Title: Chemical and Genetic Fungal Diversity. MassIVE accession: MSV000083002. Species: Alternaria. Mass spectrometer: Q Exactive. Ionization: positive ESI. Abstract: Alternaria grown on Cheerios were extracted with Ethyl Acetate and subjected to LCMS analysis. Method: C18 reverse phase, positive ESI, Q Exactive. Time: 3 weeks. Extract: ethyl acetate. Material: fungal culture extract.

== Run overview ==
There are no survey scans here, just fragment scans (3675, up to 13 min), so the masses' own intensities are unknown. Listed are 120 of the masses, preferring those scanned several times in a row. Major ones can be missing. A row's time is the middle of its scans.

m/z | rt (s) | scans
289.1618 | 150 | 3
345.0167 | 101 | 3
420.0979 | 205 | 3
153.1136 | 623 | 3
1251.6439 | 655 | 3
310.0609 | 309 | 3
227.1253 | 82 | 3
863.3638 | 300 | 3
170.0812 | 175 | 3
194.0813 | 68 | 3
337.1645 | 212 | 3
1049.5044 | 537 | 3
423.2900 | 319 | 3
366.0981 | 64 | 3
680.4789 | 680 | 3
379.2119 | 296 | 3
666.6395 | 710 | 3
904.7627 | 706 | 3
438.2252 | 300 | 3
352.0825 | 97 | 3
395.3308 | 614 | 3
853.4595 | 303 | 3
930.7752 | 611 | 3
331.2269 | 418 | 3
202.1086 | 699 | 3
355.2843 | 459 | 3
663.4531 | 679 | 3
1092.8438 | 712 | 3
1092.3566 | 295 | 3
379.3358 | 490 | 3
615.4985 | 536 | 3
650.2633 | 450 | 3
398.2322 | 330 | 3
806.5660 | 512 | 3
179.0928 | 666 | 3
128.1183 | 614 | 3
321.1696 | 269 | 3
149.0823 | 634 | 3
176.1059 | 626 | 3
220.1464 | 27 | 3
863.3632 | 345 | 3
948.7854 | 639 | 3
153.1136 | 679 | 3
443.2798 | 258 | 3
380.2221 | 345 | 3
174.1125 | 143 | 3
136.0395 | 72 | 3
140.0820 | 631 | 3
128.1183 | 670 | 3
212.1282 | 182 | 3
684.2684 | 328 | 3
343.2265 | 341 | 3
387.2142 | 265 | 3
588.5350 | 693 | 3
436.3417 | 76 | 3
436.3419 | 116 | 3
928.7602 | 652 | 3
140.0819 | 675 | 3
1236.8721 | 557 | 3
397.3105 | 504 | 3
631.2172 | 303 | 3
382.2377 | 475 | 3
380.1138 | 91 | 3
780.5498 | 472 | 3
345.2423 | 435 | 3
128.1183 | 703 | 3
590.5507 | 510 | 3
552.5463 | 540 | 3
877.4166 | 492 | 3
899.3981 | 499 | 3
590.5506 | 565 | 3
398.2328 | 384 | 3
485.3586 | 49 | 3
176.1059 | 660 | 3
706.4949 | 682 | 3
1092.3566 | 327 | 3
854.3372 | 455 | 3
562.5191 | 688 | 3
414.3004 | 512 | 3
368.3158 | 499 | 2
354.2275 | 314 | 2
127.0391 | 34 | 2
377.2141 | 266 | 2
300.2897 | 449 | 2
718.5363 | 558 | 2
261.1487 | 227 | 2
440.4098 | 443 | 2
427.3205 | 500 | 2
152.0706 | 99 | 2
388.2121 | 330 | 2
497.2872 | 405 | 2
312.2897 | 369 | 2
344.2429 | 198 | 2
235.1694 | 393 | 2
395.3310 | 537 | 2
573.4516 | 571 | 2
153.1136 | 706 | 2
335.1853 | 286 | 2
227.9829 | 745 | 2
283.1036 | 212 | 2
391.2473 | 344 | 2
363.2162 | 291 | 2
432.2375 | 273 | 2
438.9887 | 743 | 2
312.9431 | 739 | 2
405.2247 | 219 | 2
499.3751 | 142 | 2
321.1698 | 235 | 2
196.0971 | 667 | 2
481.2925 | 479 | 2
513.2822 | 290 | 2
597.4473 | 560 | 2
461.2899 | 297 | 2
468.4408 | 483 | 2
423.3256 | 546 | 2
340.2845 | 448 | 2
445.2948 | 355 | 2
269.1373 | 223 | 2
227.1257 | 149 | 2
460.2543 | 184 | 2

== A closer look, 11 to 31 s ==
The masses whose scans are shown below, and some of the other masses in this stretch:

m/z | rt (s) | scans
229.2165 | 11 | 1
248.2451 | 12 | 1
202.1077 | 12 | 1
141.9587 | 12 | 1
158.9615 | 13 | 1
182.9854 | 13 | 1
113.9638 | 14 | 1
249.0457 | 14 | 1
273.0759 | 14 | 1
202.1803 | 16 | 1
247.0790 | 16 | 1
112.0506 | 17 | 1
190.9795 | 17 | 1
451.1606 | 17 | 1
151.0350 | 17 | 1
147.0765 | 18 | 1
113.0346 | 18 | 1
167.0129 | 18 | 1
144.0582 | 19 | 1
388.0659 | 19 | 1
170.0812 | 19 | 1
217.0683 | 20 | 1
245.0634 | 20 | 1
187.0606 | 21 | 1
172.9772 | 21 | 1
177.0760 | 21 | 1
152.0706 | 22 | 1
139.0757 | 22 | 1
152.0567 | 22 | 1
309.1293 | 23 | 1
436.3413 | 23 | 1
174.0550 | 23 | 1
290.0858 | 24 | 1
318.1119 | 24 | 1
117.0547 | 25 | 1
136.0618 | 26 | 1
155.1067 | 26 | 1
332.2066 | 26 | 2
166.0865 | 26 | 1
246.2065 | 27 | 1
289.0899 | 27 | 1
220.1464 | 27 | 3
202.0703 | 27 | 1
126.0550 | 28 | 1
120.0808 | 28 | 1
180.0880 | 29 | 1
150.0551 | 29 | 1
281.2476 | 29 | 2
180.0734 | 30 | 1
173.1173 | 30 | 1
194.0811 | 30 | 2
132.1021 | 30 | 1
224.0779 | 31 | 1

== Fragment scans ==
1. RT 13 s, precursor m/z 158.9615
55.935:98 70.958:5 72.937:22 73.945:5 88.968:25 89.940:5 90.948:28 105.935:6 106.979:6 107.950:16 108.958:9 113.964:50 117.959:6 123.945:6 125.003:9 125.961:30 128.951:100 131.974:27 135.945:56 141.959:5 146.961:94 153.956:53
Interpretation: Reads as salt cluster ion.

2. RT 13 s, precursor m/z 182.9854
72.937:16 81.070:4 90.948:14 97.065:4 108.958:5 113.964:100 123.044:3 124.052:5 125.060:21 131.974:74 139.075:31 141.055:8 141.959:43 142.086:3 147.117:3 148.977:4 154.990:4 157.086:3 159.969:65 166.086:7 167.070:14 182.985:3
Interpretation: Likely iron adduct ion: FeC5H7N2O2+. A better scan would help confirm this.

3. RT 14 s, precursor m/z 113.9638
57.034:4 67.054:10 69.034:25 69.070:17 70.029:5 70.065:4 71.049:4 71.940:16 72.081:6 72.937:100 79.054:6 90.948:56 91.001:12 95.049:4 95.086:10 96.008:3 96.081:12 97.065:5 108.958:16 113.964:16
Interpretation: Likely iron adduct ion: FeC2H4NO+.

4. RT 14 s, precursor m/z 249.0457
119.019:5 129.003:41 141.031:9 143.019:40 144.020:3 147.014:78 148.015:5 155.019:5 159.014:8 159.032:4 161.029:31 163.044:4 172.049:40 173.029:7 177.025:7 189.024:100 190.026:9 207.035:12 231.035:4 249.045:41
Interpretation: Mass differences fit C2H2O to 207.035, C2H4O2 to 189.024. No formula scored well. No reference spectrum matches.

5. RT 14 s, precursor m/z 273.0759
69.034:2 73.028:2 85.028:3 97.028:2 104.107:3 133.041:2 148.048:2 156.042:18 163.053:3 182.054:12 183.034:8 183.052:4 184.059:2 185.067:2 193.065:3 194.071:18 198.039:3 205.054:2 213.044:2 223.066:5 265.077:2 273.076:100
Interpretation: Low-mass fragments fit 104.107 C5H14NO+, 97.028 C5H5O2+, 85.028 C4H5O2+, 73.028 C3H5O2+, 69.034 C4H5O+. No formula scored well. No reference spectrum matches.

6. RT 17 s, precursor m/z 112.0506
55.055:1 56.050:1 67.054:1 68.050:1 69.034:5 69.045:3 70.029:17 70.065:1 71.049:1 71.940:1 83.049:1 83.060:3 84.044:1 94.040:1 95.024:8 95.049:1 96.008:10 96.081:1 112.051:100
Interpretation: C4H6N3O+; most likely C4H5N3O as [M+H]+. No structure assigned.
Peak formulas, by exact mass:
56.050 C3H6N+ (loss of CN2O)
69.045 C3H5N2+ (loss of HNCO)
70.029 C3H4NO+ (loss of CH2N2)
94.040 C4H4N3+ (loss of H2O)
95.024 C4H3N2O+ (loss of NH3)
112.051 precursor
Candidates for C4H5N3O [M+H]+, with the chance of each:
Isocytosine, Nc1nc(=O)cc[nH]1 36%
Cytosine, N=c1ccnc(O)[nH]1 13%
1,3-dihydro-1,3,5-triazepin-2-one, O=C1NC=CN=CN1 7%
none of these 44%

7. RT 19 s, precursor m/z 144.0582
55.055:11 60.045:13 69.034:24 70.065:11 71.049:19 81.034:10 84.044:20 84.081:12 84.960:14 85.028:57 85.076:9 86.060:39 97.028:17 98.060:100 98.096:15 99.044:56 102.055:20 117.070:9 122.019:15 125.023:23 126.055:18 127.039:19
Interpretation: Low-mass fragments fit 85.076 C4H9N2+, 84.081 C5H10N+, 70.065 C4H8N+, 55.055 C4H7+. No formula scored well. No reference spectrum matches.

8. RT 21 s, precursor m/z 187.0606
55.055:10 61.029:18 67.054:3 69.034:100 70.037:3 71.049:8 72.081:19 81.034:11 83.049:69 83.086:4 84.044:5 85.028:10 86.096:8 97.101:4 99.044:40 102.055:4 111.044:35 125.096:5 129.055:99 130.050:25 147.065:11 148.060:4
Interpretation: Tentative composition C8H11O5+. A better scan would help confirm this.
Peak formulas, by exact mass:
55.055 C4H7+
61.029 C2H5O2+
69.034 C4H5O+
71.049 C4H7O+
81.034 C5H5O+
83.049 C5H7O+
85.028 C4H5O2+
99.044 C5H7O2+ (loss of C3H4O3)
111.044 C6H7O2+ (loss of C2H4O3)
129.055 C6H9O3+ (loss of C2H2O2)

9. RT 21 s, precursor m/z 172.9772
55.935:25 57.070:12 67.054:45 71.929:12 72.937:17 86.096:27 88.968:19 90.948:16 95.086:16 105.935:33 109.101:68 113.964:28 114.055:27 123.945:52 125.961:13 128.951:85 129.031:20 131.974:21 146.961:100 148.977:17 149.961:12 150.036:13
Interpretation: Likely iron adduct ion: FeC4H7NO3+.

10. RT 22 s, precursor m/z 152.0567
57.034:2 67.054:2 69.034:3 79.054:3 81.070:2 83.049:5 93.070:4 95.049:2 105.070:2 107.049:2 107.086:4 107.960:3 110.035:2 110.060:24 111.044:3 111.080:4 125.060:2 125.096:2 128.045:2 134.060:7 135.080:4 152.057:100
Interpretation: Tentative composition C5H6N5O+.

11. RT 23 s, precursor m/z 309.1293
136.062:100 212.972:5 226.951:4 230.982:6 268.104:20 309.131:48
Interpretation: Tentative composition C12H17N6O4+. The call may need more than this one scan.
Peak formulas, by exact mass:
136.062 C5H6N5+
268.104 C10H14N5O4+ (loss of C2H3N)
309.131 precursor
Candidates for C12H16N6O4 [M+H]+, with the chance of each:
NECA, CCNC(=O)C1OC(n2cnc3c(N)ncnc32)C(O)C1O 15%
none of these 85%

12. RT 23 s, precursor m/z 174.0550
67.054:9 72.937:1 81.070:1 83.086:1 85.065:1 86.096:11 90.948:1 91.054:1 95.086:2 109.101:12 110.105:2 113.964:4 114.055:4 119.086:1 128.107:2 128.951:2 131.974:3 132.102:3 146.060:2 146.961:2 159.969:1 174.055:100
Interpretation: Tentative composition C10H8NO2+. A better scan would help confirm this.

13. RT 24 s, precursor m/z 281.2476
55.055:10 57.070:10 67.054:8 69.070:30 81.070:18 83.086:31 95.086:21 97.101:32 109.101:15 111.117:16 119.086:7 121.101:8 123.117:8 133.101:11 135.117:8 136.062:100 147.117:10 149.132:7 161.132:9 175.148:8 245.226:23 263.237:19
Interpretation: Composition C18H33O2+; not identified further.
Peak formulas, by exact mass:
55.055 C4H7+
57.070 C4H9+
67.054 C5H7+
69.070 C5H9+
81.070 C6H9+
83.086 C6H11+
95.086 C7H11+
97.101 C7H13+
109.101 C8H13+
111.117 C8H15+
119.086 C9H11+
123.117 C9H15+
133.101 C10H13+
135.117 C10H15+
147.117 C11H15+
149.132 C11H17+
245.226 C18H29+ (loss of 2 H2O)
263.237 C18H31O+ (loss of H2O)

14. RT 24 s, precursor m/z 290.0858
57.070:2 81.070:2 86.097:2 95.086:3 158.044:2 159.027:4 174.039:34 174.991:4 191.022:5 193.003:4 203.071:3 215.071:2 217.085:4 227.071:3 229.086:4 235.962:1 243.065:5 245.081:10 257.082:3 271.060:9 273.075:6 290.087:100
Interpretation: C10H13N5NaO4+; most likely C10H13N5O4 as [M+Na]+. No structure assigned.

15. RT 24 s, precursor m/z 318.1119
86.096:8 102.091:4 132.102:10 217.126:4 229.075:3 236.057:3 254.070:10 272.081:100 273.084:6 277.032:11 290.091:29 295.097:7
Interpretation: Low-mass fragments fit 132.102 C6H14NO2+, 86.096 C5H12N+. No formula scored well. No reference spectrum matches.

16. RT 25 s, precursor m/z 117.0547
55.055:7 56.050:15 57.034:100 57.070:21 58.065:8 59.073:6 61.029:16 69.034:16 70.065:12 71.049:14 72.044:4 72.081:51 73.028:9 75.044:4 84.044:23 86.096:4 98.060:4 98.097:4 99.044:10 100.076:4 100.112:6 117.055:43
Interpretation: Mass differences fit CH2O2 to 71.049, C2H4O2 to 57.034. Low-mass fragments fit 99.044 C5H7O2+, 73.028 C3H5O2+, 71.049 C4H7O+, 69.034 C4H5O+, 61.029 C2H5O2+, 57.070 C4H9+, 57.034 C3H5O+, 56.050 C3H6N+, 55.055 C4H7+. No formula scored well. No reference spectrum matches.

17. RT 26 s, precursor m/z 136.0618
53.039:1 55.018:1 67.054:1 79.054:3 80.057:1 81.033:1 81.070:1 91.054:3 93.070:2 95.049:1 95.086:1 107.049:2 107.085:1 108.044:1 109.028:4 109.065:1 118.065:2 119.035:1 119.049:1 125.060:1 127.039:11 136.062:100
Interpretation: Tentative composition C5H6N5+.

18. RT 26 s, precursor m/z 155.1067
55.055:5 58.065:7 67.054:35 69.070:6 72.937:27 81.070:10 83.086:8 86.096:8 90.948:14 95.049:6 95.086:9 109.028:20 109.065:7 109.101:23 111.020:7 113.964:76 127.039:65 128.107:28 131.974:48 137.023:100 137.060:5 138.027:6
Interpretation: Composition C9H15O2+; not identified further. Some main peaks are unassigned, so the spectrum may be mixed.

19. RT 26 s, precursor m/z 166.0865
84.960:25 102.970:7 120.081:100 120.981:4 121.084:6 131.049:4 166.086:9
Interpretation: [M+H]+ of C9H11NO2; best candidate, uncertain: Phenylalanine, NC(Cc1ccccc1)C(=O)O.
Peak formulas, by exact mass:
120.081 C8H10N+ (loss of CH2O2)
166.086 precursor
Candidates for C9H11NO2 [M+H]+, with the chance of each:
Phenylalanine, NC(Cc1ccccc1)C(=O)O 61%
none of these 39%

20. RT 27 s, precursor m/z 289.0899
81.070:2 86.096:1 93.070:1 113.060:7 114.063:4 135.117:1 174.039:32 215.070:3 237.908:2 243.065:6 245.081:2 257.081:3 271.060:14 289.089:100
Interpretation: Tentative composition C15H14NO5+. The selected precursor is its M+1 isotope peak.

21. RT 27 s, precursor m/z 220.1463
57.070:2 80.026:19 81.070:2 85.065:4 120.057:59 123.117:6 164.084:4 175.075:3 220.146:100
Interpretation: C11H23ClNO+; most likely C11H22ClNO as [M+H]+. No structure assigned.
Peak formulas, by exact mass:
57.070 C4H9+
80.026 C2H7ClN+
85.065 C5H9O+
120.057 C5H11ClN+
123.117 C9H15+
164.084 C7H15ClNO+ (loss of C4H8)
220.146 precursor
Candidates for C11H22ClNO [M+H]+, with the chance of each:
CC1(C)CC(O)CC(C)(C)N1CCCl (in silico) 18%
none of these 82%

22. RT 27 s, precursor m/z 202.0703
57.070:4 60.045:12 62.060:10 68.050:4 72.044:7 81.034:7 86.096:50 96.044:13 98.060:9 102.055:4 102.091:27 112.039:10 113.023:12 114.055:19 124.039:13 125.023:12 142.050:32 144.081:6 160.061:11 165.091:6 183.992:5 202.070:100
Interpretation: Tentative composition C8H12NO5+.
Peak formulas, by exact mass:
57.070 C4H9+
60.045 C2H6NO+
62.060 C2H8NO+
68.050 C4H6N+
72.044 C3H6NO+
81.034 C5H5O+
86.096 C5H12N+
96.044 C5H6NO+
98.060 C5H8NO+
102.055 C4H8NO2+
102.091 C5H12NO+ (loss of C3O4)
112.039 C5H6NO2+ (loss of C3H6O3)
113.023 C5H5O3+ (loss of C3H7NO2)
114.055 C5H8NO2+ (loss of C3H4O3)
124.039 C6H6NO2+ (loss of C2H6O3)
125.023 C6H5O3+ (loss of C2H7NO2)
142.050 C6H8NO3+ (loss of C2H4O2)
160.061 C6H10NO4+ (loss of C2H2O)
202.070 precursor
Candidates for C8H13NO6 [M+H-H2O]+, with the chance of each:
CC(=O)NC1C(=O)OC(CO)C(O)C1O 17%
none of these 83%

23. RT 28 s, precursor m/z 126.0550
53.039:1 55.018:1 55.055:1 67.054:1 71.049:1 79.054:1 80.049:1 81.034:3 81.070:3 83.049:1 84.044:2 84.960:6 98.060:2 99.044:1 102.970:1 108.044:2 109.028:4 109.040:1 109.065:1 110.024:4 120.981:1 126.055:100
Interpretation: Composition C6H8NO2+; not identified further.
Peak formulas, by exact mass:
53.039 C4H5+ (loss of C2H3NO2)
55.018 C3H3O+ (loss of C3H5NO)
55.055 C4H7+ (loss of C2HNO2)
67.054 C5H7+ (loss of CHNO2)
71.049 C4H7O+ (loss of C2HNO)
80.049 C5H6N+ (loss of CH2O2)
81.034 C5H5O+ (loss of CH3NO)
83.049 C5H7O+ (loss of HNCO)
84.044 C4H6NO+ (loss of C2H2O)
98.060 C5H8NO+ (loss of CO)
99.044 C5H7O2+ (loss of HCN)
108.044 C6H6NO+ (loss of H2O)
109.028 C6H5O2+ (loss of NH3)
110.024 C5H4NO2+ (loss of CH4)
126.055 precursor

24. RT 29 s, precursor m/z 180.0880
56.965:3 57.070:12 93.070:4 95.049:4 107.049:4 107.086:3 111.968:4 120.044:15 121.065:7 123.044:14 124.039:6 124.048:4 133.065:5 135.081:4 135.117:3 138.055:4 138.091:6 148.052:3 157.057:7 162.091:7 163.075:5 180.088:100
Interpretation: Tentative composition C7H10N5O+. The call may need more than this one scan.

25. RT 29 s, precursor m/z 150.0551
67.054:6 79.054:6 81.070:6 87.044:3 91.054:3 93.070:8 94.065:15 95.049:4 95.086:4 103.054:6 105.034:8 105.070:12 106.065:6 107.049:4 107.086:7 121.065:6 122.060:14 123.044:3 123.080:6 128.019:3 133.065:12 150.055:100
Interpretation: Composition C8H8NO2+; not identified further.

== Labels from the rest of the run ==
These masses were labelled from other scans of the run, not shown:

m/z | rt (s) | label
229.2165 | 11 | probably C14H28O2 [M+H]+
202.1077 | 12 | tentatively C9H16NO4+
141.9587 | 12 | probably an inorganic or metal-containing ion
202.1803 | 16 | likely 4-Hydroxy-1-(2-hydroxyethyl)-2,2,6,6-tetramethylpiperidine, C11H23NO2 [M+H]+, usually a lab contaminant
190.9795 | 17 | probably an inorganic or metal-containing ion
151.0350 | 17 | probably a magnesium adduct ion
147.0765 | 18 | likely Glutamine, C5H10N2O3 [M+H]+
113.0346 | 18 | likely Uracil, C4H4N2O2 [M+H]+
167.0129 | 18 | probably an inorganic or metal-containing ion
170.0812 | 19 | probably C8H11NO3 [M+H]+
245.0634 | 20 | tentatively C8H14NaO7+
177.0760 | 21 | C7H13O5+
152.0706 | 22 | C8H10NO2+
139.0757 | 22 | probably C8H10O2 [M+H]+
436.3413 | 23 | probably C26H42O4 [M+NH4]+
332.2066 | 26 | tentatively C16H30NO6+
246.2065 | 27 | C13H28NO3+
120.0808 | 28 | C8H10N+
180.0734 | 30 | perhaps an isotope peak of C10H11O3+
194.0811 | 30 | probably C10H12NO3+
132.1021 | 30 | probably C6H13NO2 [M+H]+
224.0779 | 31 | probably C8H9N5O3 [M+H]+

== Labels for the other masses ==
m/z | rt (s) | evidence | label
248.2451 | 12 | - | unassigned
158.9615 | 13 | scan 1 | probably a salt cluster ion
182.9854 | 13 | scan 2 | probably an iron adduct ion
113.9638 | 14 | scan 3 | probably an iron adduct ion
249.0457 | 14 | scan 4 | unassigned
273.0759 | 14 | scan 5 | unassigned
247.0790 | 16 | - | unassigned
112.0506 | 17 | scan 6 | probably C4H5N3O [M+H]+
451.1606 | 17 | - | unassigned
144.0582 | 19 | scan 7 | unassigned
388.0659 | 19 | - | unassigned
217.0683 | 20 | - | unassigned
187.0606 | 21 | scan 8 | tentatively C8H11O5+
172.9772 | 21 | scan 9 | probably an iron adduct ion
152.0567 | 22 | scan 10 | tentatively C5H6N5O+
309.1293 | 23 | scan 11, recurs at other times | tentatively C12H17N6O4+ (perhaps background, or a peak's tail)
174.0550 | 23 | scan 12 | tentatively C10H8NO2+
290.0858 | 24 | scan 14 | probably C10H13N5O4 [M+Na]+
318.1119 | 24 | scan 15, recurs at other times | unassigned (perhaps background, or a peak's tail)
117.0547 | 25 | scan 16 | unassigned
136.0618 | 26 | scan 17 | tentatively C5H6N5+
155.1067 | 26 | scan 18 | probably C9H15O2+ (the spectrum may be mixed)
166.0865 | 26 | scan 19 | tentatively Phenylalanine, C9H11NO2 [M+H]+
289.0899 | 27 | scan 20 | perhaps an isotope peak of C15H14NO5+
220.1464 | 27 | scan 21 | probably C11H22ClNO [M+H]+
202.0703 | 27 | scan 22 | tentatively C8H12NO5+
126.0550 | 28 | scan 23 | C6H8NO2+
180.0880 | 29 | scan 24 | tentatively C7H10N5O+
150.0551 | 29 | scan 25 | probably C8H8NO2+
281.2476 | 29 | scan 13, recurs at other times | C18H33O2+ (perhaps background, or a peak's tail)
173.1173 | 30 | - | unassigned